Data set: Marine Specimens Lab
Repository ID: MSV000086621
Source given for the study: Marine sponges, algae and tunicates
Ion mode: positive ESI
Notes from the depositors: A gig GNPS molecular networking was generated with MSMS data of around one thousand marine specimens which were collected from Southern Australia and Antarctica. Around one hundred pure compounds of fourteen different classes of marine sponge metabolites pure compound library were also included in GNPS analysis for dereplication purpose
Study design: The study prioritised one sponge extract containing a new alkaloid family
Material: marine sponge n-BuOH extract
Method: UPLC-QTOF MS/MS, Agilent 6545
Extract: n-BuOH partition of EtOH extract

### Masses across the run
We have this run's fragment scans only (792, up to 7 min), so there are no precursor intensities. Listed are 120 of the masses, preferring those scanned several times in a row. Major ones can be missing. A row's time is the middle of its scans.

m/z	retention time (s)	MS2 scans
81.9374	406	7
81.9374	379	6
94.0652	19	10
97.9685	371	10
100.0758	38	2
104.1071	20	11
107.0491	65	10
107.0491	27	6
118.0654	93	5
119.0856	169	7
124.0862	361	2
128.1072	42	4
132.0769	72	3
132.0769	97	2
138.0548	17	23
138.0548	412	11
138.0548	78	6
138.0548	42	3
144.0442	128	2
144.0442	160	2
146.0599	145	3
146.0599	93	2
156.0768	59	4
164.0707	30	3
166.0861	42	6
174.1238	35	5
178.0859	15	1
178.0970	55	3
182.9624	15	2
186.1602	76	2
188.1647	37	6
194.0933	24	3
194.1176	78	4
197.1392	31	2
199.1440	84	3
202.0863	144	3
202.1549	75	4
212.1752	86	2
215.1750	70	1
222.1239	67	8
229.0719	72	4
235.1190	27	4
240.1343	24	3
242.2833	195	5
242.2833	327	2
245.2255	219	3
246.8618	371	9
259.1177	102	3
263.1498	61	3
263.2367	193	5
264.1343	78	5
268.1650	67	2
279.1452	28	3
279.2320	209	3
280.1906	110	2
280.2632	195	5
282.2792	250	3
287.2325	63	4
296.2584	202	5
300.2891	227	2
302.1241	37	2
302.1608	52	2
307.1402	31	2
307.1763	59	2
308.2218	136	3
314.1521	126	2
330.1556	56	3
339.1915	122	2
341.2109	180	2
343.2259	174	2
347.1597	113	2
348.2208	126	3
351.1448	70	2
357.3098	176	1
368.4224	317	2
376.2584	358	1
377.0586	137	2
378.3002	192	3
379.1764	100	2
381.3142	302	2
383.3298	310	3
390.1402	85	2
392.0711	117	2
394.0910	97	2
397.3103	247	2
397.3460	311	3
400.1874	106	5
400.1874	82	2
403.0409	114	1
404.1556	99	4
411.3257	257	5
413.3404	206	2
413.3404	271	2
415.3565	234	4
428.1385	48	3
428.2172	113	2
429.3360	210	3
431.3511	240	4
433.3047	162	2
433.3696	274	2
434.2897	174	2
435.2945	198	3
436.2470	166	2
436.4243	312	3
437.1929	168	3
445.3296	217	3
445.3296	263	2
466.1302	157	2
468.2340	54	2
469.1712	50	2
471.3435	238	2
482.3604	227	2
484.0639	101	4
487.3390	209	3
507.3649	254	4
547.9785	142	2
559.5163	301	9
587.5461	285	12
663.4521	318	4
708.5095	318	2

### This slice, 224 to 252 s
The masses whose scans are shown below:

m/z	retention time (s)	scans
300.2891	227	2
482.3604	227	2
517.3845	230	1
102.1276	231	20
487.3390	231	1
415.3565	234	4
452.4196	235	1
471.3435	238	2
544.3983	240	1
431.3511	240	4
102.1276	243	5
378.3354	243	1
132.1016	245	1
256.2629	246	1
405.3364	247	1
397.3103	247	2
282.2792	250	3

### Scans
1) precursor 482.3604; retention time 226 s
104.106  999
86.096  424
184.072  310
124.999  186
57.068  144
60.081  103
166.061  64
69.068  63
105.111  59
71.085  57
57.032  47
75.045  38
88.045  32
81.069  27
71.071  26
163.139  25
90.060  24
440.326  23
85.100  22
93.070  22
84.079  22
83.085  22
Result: C24H52NO6P, [M+H]+: LPC O-16:0 or an isomer (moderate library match). Branching and the place of the chain on the backbone are not determined. Class: ether lysophosphatidylcholine.
Annotated peaks:
- 184.072: C5H15NO4P+
- 124.999: C2H6O4P+
- 104.106: C5H14NO+
- 86.096: C5H12N+
- 85.100: C6H13+
- 75.045: C3H7O2+
- 71.085: C5H11+
- 60.081: C3H10N+
- 57.068: C4H9+

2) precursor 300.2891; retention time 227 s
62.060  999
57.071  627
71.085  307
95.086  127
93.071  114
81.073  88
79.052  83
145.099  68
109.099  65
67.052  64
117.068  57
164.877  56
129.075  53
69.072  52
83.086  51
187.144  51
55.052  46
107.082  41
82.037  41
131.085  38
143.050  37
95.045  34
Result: Fragments are those of a N-acylethanolamine. Mass fits NAE 16:0, C18H37NO2, as [M+H]+. Branching and the place of the chain on the backbone are not determined.
Annotated peaks:
- 95.086: C7H11+
- 93.071: C7H9+
- 83.086: C6H11+
- 71.085: C5H11+
- 62.060: C2H8NO+
- 57.071: C4H9+

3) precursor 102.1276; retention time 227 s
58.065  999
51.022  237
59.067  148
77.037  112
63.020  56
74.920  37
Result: C6H16N+; most likely C6H15N as [M+H]+. No structure assigned. Estimated probability 0.91. Class: Organonitrogen compounds.
Annotated peaks:
- 58.065: C3H8N+ loss of C3H8
Chance of each structure:
- Triethylamine, CCN(CC)CC as [M+H]+ 0.40
- trimethyl(propyl)azanium, CCC[N+](C)(C)C as [M]+ 0.22
- N,N-dimethylbutylamine, CCCCN(C)C as [M+H]+ 0.05
- diethyl(dimethyl)azanium, CC[N+](C)(C)CC as [M]+ 0.04
- not listed 0.29

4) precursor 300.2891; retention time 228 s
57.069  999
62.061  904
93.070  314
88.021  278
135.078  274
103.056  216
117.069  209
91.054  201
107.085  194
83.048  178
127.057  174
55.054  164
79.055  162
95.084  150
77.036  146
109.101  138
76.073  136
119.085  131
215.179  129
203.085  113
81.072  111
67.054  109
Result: NAE 16:0, C18H37NO2, [M+H]+; N-acylethanolamine by its class-specific fragments. The spectrum gives chain length, not branching or attachment site.
Annotated peaks:
- 119.085: C9H11+
- 109.101: C8H13+
- 107.085: C8H11+
- 93.070: C7H9+
- 91.054: C7H7+
- 83.048: C5H7O+
- 79.055: C6H7+
- 67.054: C5H7+
- 62.061: C2H8NO+
- 57.069: C4H9+
- 55.054: C4H7+

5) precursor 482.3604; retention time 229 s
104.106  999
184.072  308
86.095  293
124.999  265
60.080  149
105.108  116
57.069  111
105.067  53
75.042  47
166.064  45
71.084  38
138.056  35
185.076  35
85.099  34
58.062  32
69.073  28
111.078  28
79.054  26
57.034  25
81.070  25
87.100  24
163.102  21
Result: Level 3: C24H52NO6P | [M+H]+ | LPC O-16:0 or isomer. Class: ether lysophosphatidylcholine.
Annotated peaks:
- 184.072: C5H15NO4P+
- 124.999: C2H6O4P+
- 104.106: C5H14NO+
- 86.095: C5H12N+
- 75.042: C3H7O2+
- 60.080: C3H10N+
- 57.069: C4H9+

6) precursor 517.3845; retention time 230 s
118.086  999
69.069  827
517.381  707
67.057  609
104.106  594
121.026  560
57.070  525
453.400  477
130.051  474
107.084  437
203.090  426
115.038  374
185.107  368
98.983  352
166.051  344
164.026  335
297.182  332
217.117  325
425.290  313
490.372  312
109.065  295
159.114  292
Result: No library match. No confident formula. Neutral losses: HCN to 490.372. Small ions: 118.086 C5H12NO2+, 104.106 C5H14NO+, 69.069 C5H9+, 57.070 C4H9+.

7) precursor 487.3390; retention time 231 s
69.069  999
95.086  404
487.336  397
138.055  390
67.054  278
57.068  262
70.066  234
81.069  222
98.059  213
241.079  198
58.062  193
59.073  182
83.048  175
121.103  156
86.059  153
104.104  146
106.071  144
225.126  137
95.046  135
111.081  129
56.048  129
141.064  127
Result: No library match. No confident formula. Small ions: 95.086 C7H11+, 86.059 C4H8NO+, 70.066 C4H8N+, 69.069 C5H9+, 67.054 C5H7+, 56.048 C3H6N+.

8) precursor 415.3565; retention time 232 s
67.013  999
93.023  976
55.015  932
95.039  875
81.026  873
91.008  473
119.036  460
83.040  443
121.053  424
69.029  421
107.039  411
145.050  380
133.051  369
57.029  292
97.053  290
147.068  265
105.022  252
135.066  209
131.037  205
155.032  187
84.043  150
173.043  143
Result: Ion formula C28H47O2+; adduct and structure open. This scan alone may not settle the call. Some main peaks are unassigned, so the spectrum may be mixed.

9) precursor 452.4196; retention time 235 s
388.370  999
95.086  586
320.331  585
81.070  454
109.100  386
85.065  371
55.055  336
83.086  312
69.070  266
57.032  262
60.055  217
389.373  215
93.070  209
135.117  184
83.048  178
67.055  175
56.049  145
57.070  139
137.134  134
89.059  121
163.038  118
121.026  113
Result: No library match. Candidate ion formulas, none certain: C27H54N3O2+, score 0.13. Small ions: 137.134 C10H17+, 135.117 C10H15+, 95.086 C7H11+, 93.070 C7H9+, 89.059 C4H9O2+, 83.086 C6H11+, 69.070 C5H9+, 67.055 C5H7+, 57.070 C4H9+, 57.032 C3H5O+, 56.049 C3H6N+, 55.055 C4H7+.

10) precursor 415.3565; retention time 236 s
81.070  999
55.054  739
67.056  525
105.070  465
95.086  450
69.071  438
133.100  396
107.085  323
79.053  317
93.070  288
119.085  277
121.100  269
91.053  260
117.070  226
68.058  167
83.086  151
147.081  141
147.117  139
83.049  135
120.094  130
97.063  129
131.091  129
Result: Ion formula C28H47O2+; adduct and structure open. Estimated probability 0.99.
Annotated peaks:
- 147.117: C11H15+
- 147.081: C10H11O+
- 133.100: C10H13+
- 121.100: C9H13+
- 119.085: C9H11+
- 117.070: C9H9+
- 107.085: C8H11+
- 105.070: C8H9+
- 97.063: C6H9O+
- 95.086: C7H11+
- 93.070: C7H9+
- 91.053: C7H7+
- 83.086: C6H11+
- 83.049: C5H7O+
- 81.070: C6H9+
- 79.053: C6H7+
- 69.071: C5H9+
- 55.054: C4H7+
Chance of each structure for C28H46O2 [M+H]+:
- C=C1C(=C(C)C=C2CCCC3(C)C2CCC3C(C)CCCC(C)C)CC(O)CC1O 0.08
- C=C1C(=CC=C2CCCC3(C)C2CCC3C(C)CCCC(C)C)CC(O)CC1CO 0.08
- C=C1C(=CC=C2CCCC3(C)C2CCC3C(C)CCC(C)C(C)C)CC(O)CC1O 0.03
- not listed 0.81

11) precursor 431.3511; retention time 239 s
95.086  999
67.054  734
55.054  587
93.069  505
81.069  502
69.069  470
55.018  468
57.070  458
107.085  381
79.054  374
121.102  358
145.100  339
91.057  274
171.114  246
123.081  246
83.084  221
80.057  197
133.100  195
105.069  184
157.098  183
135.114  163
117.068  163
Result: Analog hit: Ergosterol peroxide | CC(C)C(C)C=CC(C)C1CCC2C1(C)CCC1C23C=CC2(CC(O)CCC12C)OO3 | [M+H]+ | delta +2.0157 | +H2. So [M+H]+ of C28H46O3. The scaffold is a hypothesis.
Annotated peaks:
- 145.100: C11H13+
- 133.100: C10H13+
- 123.081: C8H11O+
- 121.102: C9H13+
- 117.068: C9H9+
- 107.085: C8H11+
- 105.069: C8H9+
- 95.086: C7H11+
- 93.069: C7H9+
- 81.069: C6H9+
- 79.054: C6H7+
- 69.069: C5H9+
- 67.054: C5H7+
- 57.070: C4H9+
- 55.054: C4H7+
- 55.018: C3H3O+

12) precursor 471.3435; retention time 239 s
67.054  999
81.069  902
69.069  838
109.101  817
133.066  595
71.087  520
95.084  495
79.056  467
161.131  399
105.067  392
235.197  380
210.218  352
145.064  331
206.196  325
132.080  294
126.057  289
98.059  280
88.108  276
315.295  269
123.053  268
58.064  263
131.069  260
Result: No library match. No confident formula. Small ions: 109.101 C8H13+, 69.069 C5H9+, 67.054 C5H7+, 58.064 C3H8N+.

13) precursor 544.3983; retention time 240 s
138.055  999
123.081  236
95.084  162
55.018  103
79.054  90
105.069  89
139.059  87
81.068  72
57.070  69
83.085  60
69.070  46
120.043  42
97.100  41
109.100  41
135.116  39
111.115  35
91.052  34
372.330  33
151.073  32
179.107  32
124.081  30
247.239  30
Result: Ion formula probably C33H54NO5+. Estimated probability 0.57.
Annotated peaks:
- 138.055: C7H8NO2+
- 123.081: C8H11O+
- 120.043: C7H6NO+
- 109.100: C8H13+
- 105.069: C8H9+
- 97.100: C7H13+
- 83.085: C6H11+
- 79.054: C6H7+
- 69.070: C5H9+
- 57.070: C4H9+
- 55.018: C3H3O+

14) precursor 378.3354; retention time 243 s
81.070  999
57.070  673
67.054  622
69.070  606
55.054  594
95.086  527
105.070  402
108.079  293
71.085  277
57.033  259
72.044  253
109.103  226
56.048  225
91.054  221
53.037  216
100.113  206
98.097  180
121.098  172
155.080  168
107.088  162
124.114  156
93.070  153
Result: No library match. Candidate ion formulas, none certain: C24H44NO2+, score 0.81. The first would be C24H43NO2 as [M+H]+. If C24H44NO2+: fragments: 108.079 C7H10N+, 105.070 C8H9+, 100.113 C6H14N+, 98.097 C6H12N+, 95.086 C7H11+, 93.070 C7H9+, 91.054 C7H7+, 81.070 C6H9+, 72.044 C3H6NO+, 71.085 C5H11+, 69.070 C5H9+, 67.054 C5H7+, 57.070 C4H9+, 57.033 C3H5O+, 56.048 C3H6N+, 55.054 C4H7+, 53.037 C4H5+.

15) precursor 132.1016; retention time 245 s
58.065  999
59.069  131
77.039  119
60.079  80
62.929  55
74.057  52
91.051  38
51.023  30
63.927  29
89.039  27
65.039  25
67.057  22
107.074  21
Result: Ion formula C6H14NO2+; adduct and structure open. This scan alone may not settle the call. Estimated probability 0.98.
Annotated peaks:
- 58.065: C3H8N+ loss of C3H6O2
Chance of each structure:
- Alanine betaine, CC(C(=O)[O-])[N+](C)(C)C as [M+H]+ 0.30
- (2-methoxy-2-oxoethyl)-trimethylazanium, COC(=O)C[N+](C)(C)C as [M]+ 0.06
- Beta-alanine betaine, C[N+](C)(C)CCC(=O)[O-] as [M+H]+ 0.04
- (3-hydroxy-2-oxopropyl)-trimethylazanium, C[N+](C)(C)CC(=O)CO as [M]+ 0.03
- not listed 0.57

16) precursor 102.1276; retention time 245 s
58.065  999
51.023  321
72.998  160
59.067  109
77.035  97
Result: C6H16N+; most likely C6H15N as [M+H]+. No structure assigned. Estimated probability 0.98.
Annotated peaks:
- 58.065: C3H8N+ loss of C3H8
Chance of each structure for C6H15N [M+H]+:
- Triethylamine, CCN(CC)CC 0.36
- 1,3-Dimethylbutylamine, CC(C)CC(C)N 0.11
- Dipropylamine, CCCNCCC 0.10
- N,N-dimethylbutylamine, CCCCN(C)C 0.09
- not listed 0.34

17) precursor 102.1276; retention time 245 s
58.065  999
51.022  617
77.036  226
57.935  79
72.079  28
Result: C6H16N+; most likely C6H15N as [M+H]+. No structure assigned. Estimated probability 0.92. Class: Organonitrogen compounds.
Annotated peaks:
- 58.065: C3H8N+ loss of C3H8
Chance of each structure:
- Triethylamine, CCN(CC)CC as [M+H]+ 0.40
- trimethyl(propyl)azanium, CCC[N+](C)(C)C as [M]+ 0.22
- N,N-dimethylbutylamine, CCCCN(C)C as [M+H]+ 0.05
- diethyl(dimethyl)azanium, CC[N+](C)(C)CC as [M]+ 0.04
- not listed 0.29

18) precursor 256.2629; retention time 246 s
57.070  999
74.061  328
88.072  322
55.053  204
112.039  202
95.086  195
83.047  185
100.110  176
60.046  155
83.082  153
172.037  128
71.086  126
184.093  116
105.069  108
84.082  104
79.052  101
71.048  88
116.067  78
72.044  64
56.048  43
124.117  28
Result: C16H34NO+; most likely C16H33NO as [M+H]+. No structure assigned. Estimated probability 0.86.
Annotated peaks:
- 95.086: C7H11+
- 84.082: C5H10N+
- 74.061: C3H8NO+
- 72.044: C3H6NO+
- 71.086: C5H11+
- 71.048: C4H7O+
- 57.070: C4H9+
- 56.048: C3H6N+
- 55.053: C4H7+

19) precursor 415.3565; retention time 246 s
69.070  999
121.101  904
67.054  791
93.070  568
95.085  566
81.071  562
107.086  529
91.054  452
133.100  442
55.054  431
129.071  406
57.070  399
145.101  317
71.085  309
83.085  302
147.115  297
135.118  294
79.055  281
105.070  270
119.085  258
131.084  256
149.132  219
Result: Ion formula C28H47O2+; adduct and structure open. Estimated probability 0.99.
Annotated peaks:
- 149.132: C11H17+
- 147.115: C11H15+
- 145.101: C11H13+
- 133.100: C10H13+
- 129.071: C10H9+
- 121.101: C9H13+
- 119.085: C9H11+
- 107.086: C8H11+
- 105.070: C8H9+
- 95.085: C7H11+
- 93.070: C7H9+
- 91.054: C7H7+
- 83.085: C6H11+
- 81.071: C6H9+
- 79.055: C6H7+
- 71.085: C5H11+
- 69.070: C5H9+
- 67.054: C5H7+
- 57.070: C4H9+
- 55.054: C4H7+
Chance of each structure for C28H46O2 [M+H]+:
- C=C1C(=C(C)C=C2CCCC3(C)C2CCC3C(C)CCCC(C)C)CC(O)CC1O 0.08
- C=C1C(=CC=C2CCCC3(C)C2CCC3C(C)CCCC(C)C)CC(O)CC1CO 0.08
- C=C1C(=CC=C2CCCC3(C)C2CCC3C(C)CCC(C)C(C)C)CC(O)CC1O 0.03
- not listed 0.81

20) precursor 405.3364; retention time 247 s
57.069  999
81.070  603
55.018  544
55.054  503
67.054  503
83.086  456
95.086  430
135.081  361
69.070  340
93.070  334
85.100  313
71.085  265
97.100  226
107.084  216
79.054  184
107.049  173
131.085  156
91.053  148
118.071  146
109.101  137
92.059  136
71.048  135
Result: Ion formula C26H45O3+; adduct and structure open. Estimated probability 0.97.
Annotated peaks:
- 135.081: C9H11O+
- 131.085: C10H11+
- 109.101: C8H13+
- 107.084: C8H11+
- 107.049: C7H7O+
- 97.100: C7H13+
- 95.086: C7H11+
- 93.070: C7H9+
- 91.053: C7H7+
- 85.100: C6H13+
- 83.086: C6H11+
- 81.070: C6H9+
- 79.054: C6H7+
- 71.085: C5H11+
- 71.048: C4H7O+
- 69.070: C5H9+
- 67.054: C5H7+
- 57.069: C4H9+
- 55.054: C4H7+
- 55.018: C3H3O+

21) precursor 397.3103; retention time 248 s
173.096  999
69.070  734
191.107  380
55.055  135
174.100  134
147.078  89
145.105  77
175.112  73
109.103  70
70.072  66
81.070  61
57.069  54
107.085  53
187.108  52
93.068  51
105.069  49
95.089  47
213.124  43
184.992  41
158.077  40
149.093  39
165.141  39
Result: Ion formula C27H41O2+; adduct and structure open. Estimated probability 1.00. Class: Steroids and steroid derivatives.
Annotated peaks:
- 191.107: C12H15O2+
- 175.112: C12H15O+
- 173.096: C12H13O+
- 107.085: C8H11+
- 105.069: C8H9+
- 93.068: C7H9+
- 81.070: C6H9+
- 69.070: C5H9+
- 57.069: C4H9+
- 55.055: C4H7+
Chance of each structure for C27H40O2 [M+H]+:
- 3-Hcto, CC(C)CC=CC(C)C1CCC2C3=C(CCC21C)C1(C)CCC(O)CC1=CC3=O 0.30
- not listed 0.70

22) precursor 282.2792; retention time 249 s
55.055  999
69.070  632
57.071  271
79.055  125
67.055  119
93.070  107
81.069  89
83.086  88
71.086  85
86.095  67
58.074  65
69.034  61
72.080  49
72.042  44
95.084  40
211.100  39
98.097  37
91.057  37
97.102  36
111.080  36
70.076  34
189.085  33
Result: Ion formula C18H36NO+; adduct and structure open. Estimated probability 1.00. Class: Fatty Acyls.
Annotated peaks:
- 95.084: C7H11+
- 93.070: C7H9+
- 86.095: C5H12N+
- 83.086: C6H11+
- 81.069: C6H9+
- 79.055: C6H7+
- 72.080: C4H10N+
- 71.086: C5H11+
- 69.070: C5H9+
- 69.034: C4H5O+
- 67.055: C5H7+
- 57.071: C4H9+
- 55.055: C4H7+

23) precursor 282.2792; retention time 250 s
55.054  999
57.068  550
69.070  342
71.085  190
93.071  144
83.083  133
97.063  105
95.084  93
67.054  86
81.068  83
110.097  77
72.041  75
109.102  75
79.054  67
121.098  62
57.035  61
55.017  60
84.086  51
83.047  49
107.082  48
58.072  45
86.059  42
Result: Ion formula C18H36NO+; adduct and structure open. Estimated probability 1.00. Class: Fatty Acyls.
Annotated peaks:
- 110.097: C7H12N+
- 109.102: C8H13+
- 95.084: C7H11+
- 93.071: C7H9+
- 86.059: C4H8NO+
- 79.054: C6H7+
- 71.085: C5H11+
- 69.070: C5H9+
- 67.054: C5H7+
- 57.068: C4H9+
- 55.054: C4H7+
- 55.017: C3H3O+

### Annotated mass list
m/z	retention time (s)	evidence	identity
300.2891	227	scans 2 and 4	NAE 16:0, C18H37NO2 [M+H]+
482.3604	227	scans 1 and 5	tentatively LPC O-16:0 or an isomer, C24H52NO6P [M+H]+
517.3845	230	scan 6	unlabelled
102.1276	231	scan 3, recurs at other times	probably C6H15N [M+H]+ (perhaps background, or a peak's tail)
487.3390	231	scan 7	unlabelled
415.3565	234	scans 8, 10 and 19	probably C28H47O2+ (the spectrum may be mixed)
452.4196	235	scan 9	unlabelled
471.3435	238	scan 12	unlabelled
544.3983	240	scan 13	tentatively C33H54NO5+
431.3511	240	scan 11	probably C28H46O3 [M+H]+
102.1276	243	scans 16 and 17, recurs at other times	probably C6H15N [M+H]+ (perhaps background, or a peak's tail)
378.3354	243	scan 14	unlabelled
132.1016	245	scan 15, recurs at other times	probably C6H14NO2+ (perhaps background, or a peak's tail)
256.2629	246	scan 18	probably C16H33NO [M+H]+
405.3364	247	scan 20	C26H45O3+
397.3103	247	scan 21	C27H41O2+
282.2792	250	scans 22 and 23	C18H36NO+